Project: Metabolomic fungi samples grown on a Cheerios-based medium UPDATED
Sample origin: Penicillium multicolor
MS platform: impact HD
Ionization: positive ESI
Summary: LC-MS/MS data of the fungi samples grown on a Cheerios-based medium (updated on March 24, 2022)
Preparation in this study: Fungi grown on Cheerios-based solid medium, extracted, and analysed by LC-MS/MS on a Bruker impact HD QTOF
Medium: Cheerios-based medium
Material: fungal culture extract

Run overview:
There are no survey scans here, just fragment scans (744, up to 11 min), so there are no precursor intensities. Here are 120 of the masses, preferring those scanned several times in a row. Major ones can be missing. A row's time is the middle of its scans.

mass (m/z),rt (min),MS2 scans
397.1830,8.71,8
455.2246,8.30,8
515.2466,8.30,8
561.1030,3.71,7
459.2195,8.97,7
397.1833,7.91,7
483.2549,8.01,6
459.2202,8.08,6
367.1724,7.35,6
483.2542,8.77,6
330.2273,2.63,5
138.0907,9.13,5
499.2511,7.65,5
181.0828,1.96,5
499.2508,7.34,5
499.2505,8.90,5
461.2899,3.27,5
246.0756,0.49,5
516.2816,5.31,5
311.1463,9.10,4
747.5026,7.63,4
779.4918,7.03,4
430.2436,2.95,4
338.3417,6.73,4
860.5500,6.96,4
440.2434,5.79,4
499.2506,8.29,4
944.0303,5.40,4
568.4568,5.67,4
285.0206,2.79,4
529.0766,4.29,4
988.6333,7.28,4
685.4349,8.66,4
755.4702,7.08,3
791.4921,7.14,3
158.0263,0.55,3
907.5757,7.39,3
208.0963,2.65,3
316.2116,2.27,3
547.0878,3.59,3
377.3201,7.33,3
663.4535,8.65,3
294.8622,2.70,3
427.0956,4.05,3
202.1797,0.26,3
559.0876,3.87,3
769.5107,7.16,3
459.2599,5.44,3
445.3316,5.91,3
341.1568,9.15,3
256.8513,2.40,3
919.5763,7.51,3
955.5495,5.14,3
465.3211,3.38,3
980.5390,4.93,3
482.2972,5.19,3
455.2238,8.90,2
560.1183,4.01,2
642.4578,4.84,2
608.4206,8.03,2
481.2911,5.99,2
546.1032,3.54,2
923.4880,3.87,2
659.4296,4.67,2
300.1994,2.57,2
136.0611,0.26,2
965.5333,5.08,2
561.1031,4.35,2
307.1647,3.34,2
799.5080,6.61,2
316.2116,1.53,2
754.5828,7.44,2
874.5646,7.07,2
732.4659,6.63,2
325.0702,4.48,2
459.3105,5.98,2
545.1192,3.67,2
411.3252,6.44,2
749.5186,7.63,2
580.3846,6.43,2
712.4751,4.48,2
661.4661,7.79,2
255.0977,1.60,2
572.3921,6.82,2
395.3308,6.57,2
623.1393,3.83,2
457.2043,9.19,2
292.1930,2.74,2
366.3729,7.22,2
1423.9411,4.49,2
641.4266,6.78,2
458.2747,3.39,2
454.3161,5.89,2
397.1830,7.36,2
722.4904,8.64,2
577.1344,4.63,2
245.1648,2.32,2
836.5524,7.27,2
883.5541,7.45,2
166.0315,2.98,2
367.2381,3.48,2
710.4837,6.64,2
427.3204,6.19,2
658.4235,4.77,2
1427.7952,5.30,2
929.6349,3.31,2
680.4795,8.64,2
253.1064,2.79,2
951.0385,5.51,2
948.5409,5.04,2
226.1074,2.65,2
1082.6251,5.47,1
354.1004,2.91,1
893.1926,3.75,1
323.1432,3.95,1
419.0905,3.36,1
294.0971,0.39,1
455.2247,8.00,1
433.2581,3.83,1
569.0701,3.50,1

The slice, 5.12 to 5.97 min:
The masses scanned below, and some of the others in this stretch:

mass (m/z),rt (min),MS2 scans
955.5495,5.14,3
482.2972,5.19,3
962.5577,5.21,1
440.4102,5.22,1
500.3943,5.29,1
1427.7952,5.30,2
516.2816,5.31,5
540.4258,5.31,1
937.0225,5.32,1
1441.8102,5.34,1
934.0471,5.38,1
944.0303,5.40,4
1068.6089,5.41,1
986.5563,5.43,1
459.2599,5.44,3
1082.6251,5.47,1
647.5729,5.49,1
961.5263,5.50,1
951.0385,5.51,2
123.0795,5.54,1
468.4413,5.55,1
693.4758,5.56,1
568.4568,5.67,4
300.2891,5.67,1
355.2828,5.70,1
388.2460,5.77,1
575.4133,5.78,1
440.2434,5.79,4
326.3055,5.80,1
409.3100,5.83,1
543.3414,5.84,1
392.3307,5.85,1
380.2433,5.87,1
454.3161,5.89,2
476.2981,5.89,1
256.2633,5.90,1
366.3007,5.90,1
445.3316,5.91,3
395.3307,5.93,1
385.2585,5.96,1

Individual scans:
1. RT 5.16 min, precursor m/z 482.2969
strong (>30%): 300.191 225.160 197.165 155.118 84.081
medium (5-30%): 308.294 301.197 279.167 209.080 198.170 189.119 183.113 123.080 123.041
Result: Ion C23H40N5O6+, likely [M+H]+ of C23H39N5O6; structure open. (p = 0.90).
Fragment ions: 84.081 C5H10N+; 155.118 C8H15N2O+; 183.113 C9H15N2O2+; 197.165 C11H21N2O+; 209.080 C11H13O4+; 300.191 C14H26N3O4+; 308.294 C20H38NO+

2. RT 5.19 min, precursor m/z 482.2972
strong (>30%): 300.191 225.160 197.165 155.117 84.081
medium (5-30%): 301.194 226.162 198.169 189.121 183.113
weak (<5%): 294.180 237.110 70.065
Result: Ion C23H40N5O6+, likely [M+H]+ of C23H39N5O6; structure open. (p = 0.92).
Fragment ions: 70.065 C4H8N+; 84.081 C5H10N+; 155.117 C8H15N2O+; 183.113 C9H15N2O2+; 197.165 C11H21N2O+; 294.180 C15H24N3O3+; 300.191 C14H26N3O4+

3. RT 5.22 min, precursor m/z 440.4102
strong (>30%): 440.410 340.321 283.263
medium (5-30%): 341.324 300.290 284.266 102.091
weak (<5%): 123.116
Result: Ion C27H54NO3+, likely [M+H]+ of C27H53NO3; structure open.

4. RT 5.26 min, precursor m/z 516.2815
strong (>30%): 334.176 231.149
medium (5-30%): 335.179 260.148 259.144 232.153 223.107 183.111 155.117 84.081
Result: Ion C26H38N5O6+, likely [M+H]+ of C26H37N5O6; structure open. (p = 0.90).
Fragment ions: 84.081 C5H10N+; 155.117 C8H15N2O+; 183.111 C9H15N2O2+; 223.107 C11H15N2O3+; 231.149 C14H19N2O+

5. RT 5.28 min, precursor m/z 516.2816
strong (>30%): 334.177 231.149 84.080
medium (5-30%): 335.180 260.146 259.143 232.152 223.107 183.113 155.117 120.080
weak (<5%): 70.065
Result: Ion C26H38N5O6+, likely [M+H]+ of C26H37N5O6; structure open. (p = 0.90).
Fragment ions: 70.065 C4H8N+; 84.080 C5H10N+; 120.080 C8H10N+; 155.117 C8H15N2O+; 183.113 C9H15N2O2+; 223.107 C11H15N2O3+; 231.149 C14H19N2O+; 259.143 C15H19N2O2+

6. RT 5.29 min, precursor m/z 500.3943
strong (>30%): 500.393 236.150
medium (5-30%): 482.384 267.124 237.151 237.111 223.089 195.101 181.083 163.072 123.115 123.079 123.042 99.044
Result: Tentative composition C28H54NO6+.

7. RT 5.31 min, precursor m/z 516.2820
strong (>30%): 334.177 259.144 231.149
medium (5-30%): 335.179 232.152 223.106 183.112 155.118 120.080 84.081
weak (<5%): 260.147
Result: Ion C26H38N5O6+, likely [M+H]+ of C26H37N5O6; structure open. (p = 0.90).
Fragment ions: 84.081 C5H10N+; 120.080 C8H10N+; 155.118 C8H15N2O+; 183.112 C9H15N2O2+; 223.106 C11H15N2O3+; 231.149 C14H19N2O+; 259.144 C15H19N2O2+

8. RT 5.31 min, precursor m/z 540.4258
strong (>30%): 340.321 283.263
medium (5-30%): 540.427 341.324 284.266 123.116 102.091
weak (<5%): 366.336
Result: Ion formula C31H58NO6+; adduct and structure open.

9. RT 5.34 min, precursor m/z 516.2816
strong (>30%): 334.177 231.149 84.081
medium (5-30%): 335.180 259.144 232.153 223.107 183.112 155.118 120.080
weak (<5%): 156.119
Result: Ion C26H38N5O6+, likely [M+H]+ of C26H37N5O6; structure open. (p = 0.90).
Fragment ions: 84.081 C5H10N+; 120.080 C8H10N+; 155.118 C8H15N2O+; 183.112 C9H15N2O2+; 223.107 C11H15N2O3+; 231.149 C14H19N2O+

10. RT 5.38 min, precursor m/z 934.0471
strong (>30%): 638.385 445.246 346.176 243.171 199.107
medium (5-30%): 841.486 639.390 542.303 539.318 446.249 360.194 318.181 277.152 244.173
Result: No confident formula. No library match.

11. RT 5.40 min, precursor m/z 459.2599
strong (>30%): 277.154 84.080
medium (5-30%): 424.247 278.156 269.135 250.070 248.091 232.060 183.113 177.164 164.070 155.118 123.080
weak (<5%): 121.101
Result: Ion C24H35N4O5+, likely [M+H]+ of C24H34N4O5; structure open. (p = 0.91).
Fragment ions: 84.080 C5H10N+; 121.101 C9H13+; 155.118 C8H15N2O+; 164.070 C9H10NO2+; 232.060 C12H10NO4+; 248.091 C13H14NO4+; 250.070 C12H12NO5+; 277.154 C15H21N2O3+

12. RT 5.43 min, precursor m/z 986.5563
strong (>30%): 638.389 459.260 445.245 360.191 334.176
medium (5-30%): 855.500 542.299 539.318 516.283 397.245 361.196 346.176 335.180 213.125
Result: No confident formula. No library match.

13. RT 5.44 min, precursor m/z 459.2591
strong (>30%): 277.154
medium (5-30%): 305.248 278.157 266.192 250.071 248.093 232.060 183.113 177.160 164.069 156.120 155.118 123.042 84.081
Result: Ion C24H35N4O5+, likely [M+H]+ of C24H34N4O5; structure open. This scan alone may not settle the call. (p = 0.90).
Fragment ions: 84.081 C5H10N+; 155.118 C8H15N2O+; 164.069 C7H8N4O+•; 183.113 C9H15N2O2+; 232.060 C12H10NO4+; 248.093 C16H12N2O+•; 277.154 C15H21N2O3+

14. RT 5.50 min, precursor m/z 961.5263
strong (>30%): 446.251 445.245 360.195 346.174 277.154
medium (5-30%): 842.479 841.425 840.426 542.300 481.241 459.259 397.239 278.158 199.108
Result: No confident formula. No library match.

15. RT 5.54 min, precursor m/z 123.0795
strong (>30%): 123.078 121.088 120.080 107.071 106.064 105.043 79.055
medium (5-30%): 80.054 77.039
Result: No confident formula. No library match.

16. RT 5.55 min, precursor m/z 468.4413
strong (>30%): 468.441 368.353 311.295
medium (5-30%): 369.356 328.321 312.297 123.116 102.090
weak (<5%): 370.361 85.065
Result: Ion formula C29H58NO3+; adduct and structure open. This scan alone may not settle the call.

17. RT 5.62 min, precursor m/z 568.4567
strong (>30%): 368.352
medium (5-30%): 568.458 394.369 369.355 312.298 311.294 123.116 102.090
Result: Ion C33H62NO6+, likely [M+H]+ of C33H61NO6; structure open. (p = 0.85).
Possible structures for C33H61NO6 [M+H]+ (probability): CCCCCCCCCCCCCCCCCC(=O)OCCN1C(C)(C)CC(OC(=O)CCC(=O)O)CC1(C)C (in silico) 0.21; something else 0.79
Fragment ions: 102.090 C5H12NO+; 123.116 C9H15+; 311.294 C20H39O2+; 368.352 C23H46NO2+; 568.458 precursor

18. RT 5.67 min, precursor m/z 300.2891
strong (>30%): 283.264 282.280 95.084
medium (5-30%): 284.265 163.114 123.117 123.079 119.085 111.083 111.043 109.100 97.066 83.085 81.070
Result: Ion formula C18H38NO2+; adduct and structure open. This scan alone may not settle the call.

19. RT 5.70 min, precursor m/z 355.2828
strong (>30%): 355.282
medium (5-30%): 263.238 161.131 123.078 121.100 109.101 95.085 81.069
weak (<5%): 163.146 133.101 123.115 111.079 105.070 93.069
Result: Ion C21H39O4+, likely [M+H]+ of C21H38O4; structure open. (p = 0.92).
Fragment ions: 81.069 C6H9+; 93.069 C7H9+; 95.085 C7H11+; 105.070 C8H9+; 109.101 C8H13+; 111.079 C7H11O+; 121.100 C9H13+; 123.115 C9H15+; 133.101 C10H13+; 161.131 C12H17+; 355.282 precursor

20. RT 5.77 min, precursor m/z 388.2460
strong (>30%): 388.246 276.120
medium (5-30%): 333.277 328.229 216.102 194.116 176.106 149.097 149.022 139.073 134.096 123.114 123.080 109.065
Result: Tentative composition C21H35NNaO4+. Another ion of the same compound would help confirm this. (p = 0.75).
Fragment ions: 109.065 C7H9O+; 134.096 C9H12N+; 139.073 C6H12NaO2+; 149.022 C8H5O3+; 176.106 C11H14NO+; 194.116 C11H16NO2+; 276.120 C13H19NNaO4+; 388.246 precursor

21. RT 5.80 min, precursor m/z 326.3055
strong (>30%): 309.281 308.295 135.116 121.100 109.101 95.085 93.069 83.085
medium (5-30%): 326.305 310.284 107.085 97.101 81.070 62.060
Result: Ion formula C20H40NO2+; adduct and structure open. (p = 1.00). Class: Organonitrogen compounds.
Fragment ions: 62.060 C2H8NO+; 81.070 C6H9+; 83.085 C6H11+; 93.069 C7H9+; 95.085 C7H11+; 97.101 C7H13+; 107.085 C8H11+; 109.101 C8H13+; 121.100 C9H13+; 135.116 C10H15+; 326.305 precursor

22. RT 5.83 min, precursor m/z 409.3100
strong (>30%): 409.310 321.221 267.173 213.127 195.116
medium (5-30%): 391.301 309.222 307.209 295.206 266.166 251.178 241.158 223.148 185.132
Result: Ion formula C28H41O2+; adduct and structure open. (p = 1.00).
Fragment ions: 185.132 C14H17+; 195.116 C15H15+; 213.127 C15H17O+; 223.148 C17H19+; 241.158 C17H21O+; 251.178 C19H23+; 266.166 C19H22O+•; 267.173 C19H23O+; 295.206 C21H27O+; 409.310 precursor

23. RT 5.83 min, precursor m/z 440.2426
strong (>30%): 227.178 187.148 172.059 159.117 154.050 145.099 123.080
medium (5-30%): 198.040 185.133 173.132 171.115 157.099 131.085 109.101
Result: Tentative composition C26H34NO5+. (p = 0.78).
Fragment ions: 109.101 C8H13+; 131.085 C10H11+; 154.050 C7H8NO3+; 159.117 C12H15+; 171.115 C13H15+; 172.059 C7H10NO4+; 173.132 C13H17+; 187.148 C14H19+; 198.040 C8H8NO5+; 227.178 C17H23+

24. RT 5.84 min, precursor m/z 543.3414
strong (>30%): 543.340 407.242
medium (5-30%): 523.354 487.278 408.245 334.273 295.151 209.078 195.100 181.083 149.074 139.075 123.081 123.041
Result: Neutral losses: C4H8 to 487.278. No confident formula. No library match.

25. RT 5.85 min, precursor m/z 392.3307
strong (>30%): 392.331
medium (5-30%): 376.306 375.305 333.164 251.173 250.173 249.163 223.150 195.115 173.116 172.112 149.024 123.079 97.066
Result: Fragments with one fitting formula: 172.112 C12H14N+. No confident formula. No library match.

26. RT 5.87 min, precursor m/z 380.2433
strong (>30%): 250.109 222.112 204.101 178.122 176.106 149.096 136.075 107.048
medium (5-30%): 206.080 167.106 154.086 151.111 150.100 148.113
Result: Ion C21H34NO5+, likely [M+H]+ of C21H33NO5; structure open. (p = 0.81).
Fragment ions: 107.048 C7H7O+; 136.075 C8H10NO+; 149.096 C10H13O+; 151.111 C10H15O+; 154.086 C8H12NO2+; 167.106 C10H15O2+; 176.106 C11H14NO+; 178.122 C11H16NO+; 204.101 C12H14NO2+; 206.080 C11H12NO3+; 222.112 C12H16NO3+

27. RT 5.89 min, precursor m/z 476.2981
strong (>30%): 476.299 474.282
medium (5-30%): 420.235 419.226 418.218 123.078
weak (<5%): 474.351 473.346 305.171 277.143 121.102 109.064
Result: Tentative composition C25H43NNaO6+. This scan alone may not settle the call.

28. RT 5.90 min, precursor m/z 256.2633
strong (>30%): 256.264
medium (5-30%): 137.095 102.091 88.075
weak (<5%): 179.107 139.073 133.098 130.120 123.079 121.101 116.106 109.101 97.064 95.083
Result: Ion formula C16H34NO+; adduct and structure open.

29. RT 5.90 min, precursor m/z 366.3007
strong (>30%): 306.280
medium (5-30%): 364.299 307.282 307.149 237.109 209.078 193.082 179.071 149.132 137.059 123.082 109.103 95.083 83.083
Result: Tentative composition C22H40NO3+. This scan alone may not settle the call.

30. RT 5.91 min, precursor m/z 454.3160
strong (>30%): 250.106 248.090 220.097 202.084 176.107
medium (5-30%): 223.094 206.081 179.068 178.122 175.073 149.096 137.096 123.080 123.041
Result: Tentative composition C25H44NO6+. Another ion of the same compound would help confirm this.

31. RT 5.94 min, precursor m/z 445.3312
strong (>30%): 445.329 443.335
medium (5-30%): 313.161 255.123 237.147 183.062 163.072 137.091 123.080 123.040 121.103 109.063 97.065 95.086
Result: Tentative composition C28H45O4+. Much of the strong signal is not assigned to this ion.

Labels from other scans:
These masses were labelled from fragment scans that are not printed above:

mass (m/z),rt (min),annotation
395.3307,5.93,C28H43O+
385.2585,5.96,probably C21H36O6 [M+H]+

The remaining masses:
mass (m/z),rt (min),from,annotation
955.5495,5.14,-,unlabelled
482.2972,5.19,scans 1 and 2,probably C23H39N5O6 [M+H]+
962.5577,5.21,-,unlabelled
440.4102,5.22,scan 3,probably C27H53NO3 [M+H]+
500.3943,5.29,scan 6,tentatively C28H54NO6+
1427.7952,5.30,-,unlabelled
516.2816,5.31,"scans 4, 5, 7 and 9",probably C26H37N5O6 [M+H]+
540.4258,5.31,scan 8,probably C31H58NO6+
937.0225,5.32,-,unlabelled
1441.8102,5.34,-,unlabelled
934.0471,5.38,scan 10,unlabelled
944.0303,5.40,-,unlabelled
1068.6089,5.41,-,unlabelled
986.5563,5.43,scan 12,unlabelled
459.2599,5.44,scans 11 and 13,probably C24H34N4O5 [M+H]+
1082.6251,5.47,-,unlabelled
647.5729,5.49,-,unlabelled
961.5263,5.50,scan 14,unlabelled
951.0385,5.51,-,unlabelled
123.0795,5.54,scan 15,unlabelled
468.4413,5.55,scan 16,probably C29H58NO3+
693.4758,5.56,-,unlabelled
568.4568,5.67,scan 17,probably C33H61NO6 [M+H]+
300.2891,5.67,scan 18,probably C18H38NO2+
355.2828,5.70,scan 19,probably C21H38O4 [M+H]+
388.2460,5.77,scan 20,tentatively C21H35NNaO4+
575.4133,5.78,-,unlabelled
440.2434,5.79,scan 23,tentatively C26H34NO5+
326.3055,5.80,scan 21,C20H40NO2+
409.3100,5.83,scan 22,C28H41O2+
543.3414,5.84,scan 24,unlabelled
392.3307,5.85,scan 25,unlabelled
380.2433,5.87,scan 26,probably C21H33NO5 [M+H]+
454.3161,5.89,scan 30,tentatively C25H44NO6+
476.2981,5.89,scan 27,tentatively C25H43NNaO6+
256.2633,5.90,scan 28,probably C16H34NO+
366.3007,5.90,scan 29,tentatively C22H40NO3+
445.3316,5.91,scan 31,tentatively C28H45O4+ (the spectrum may be mixed)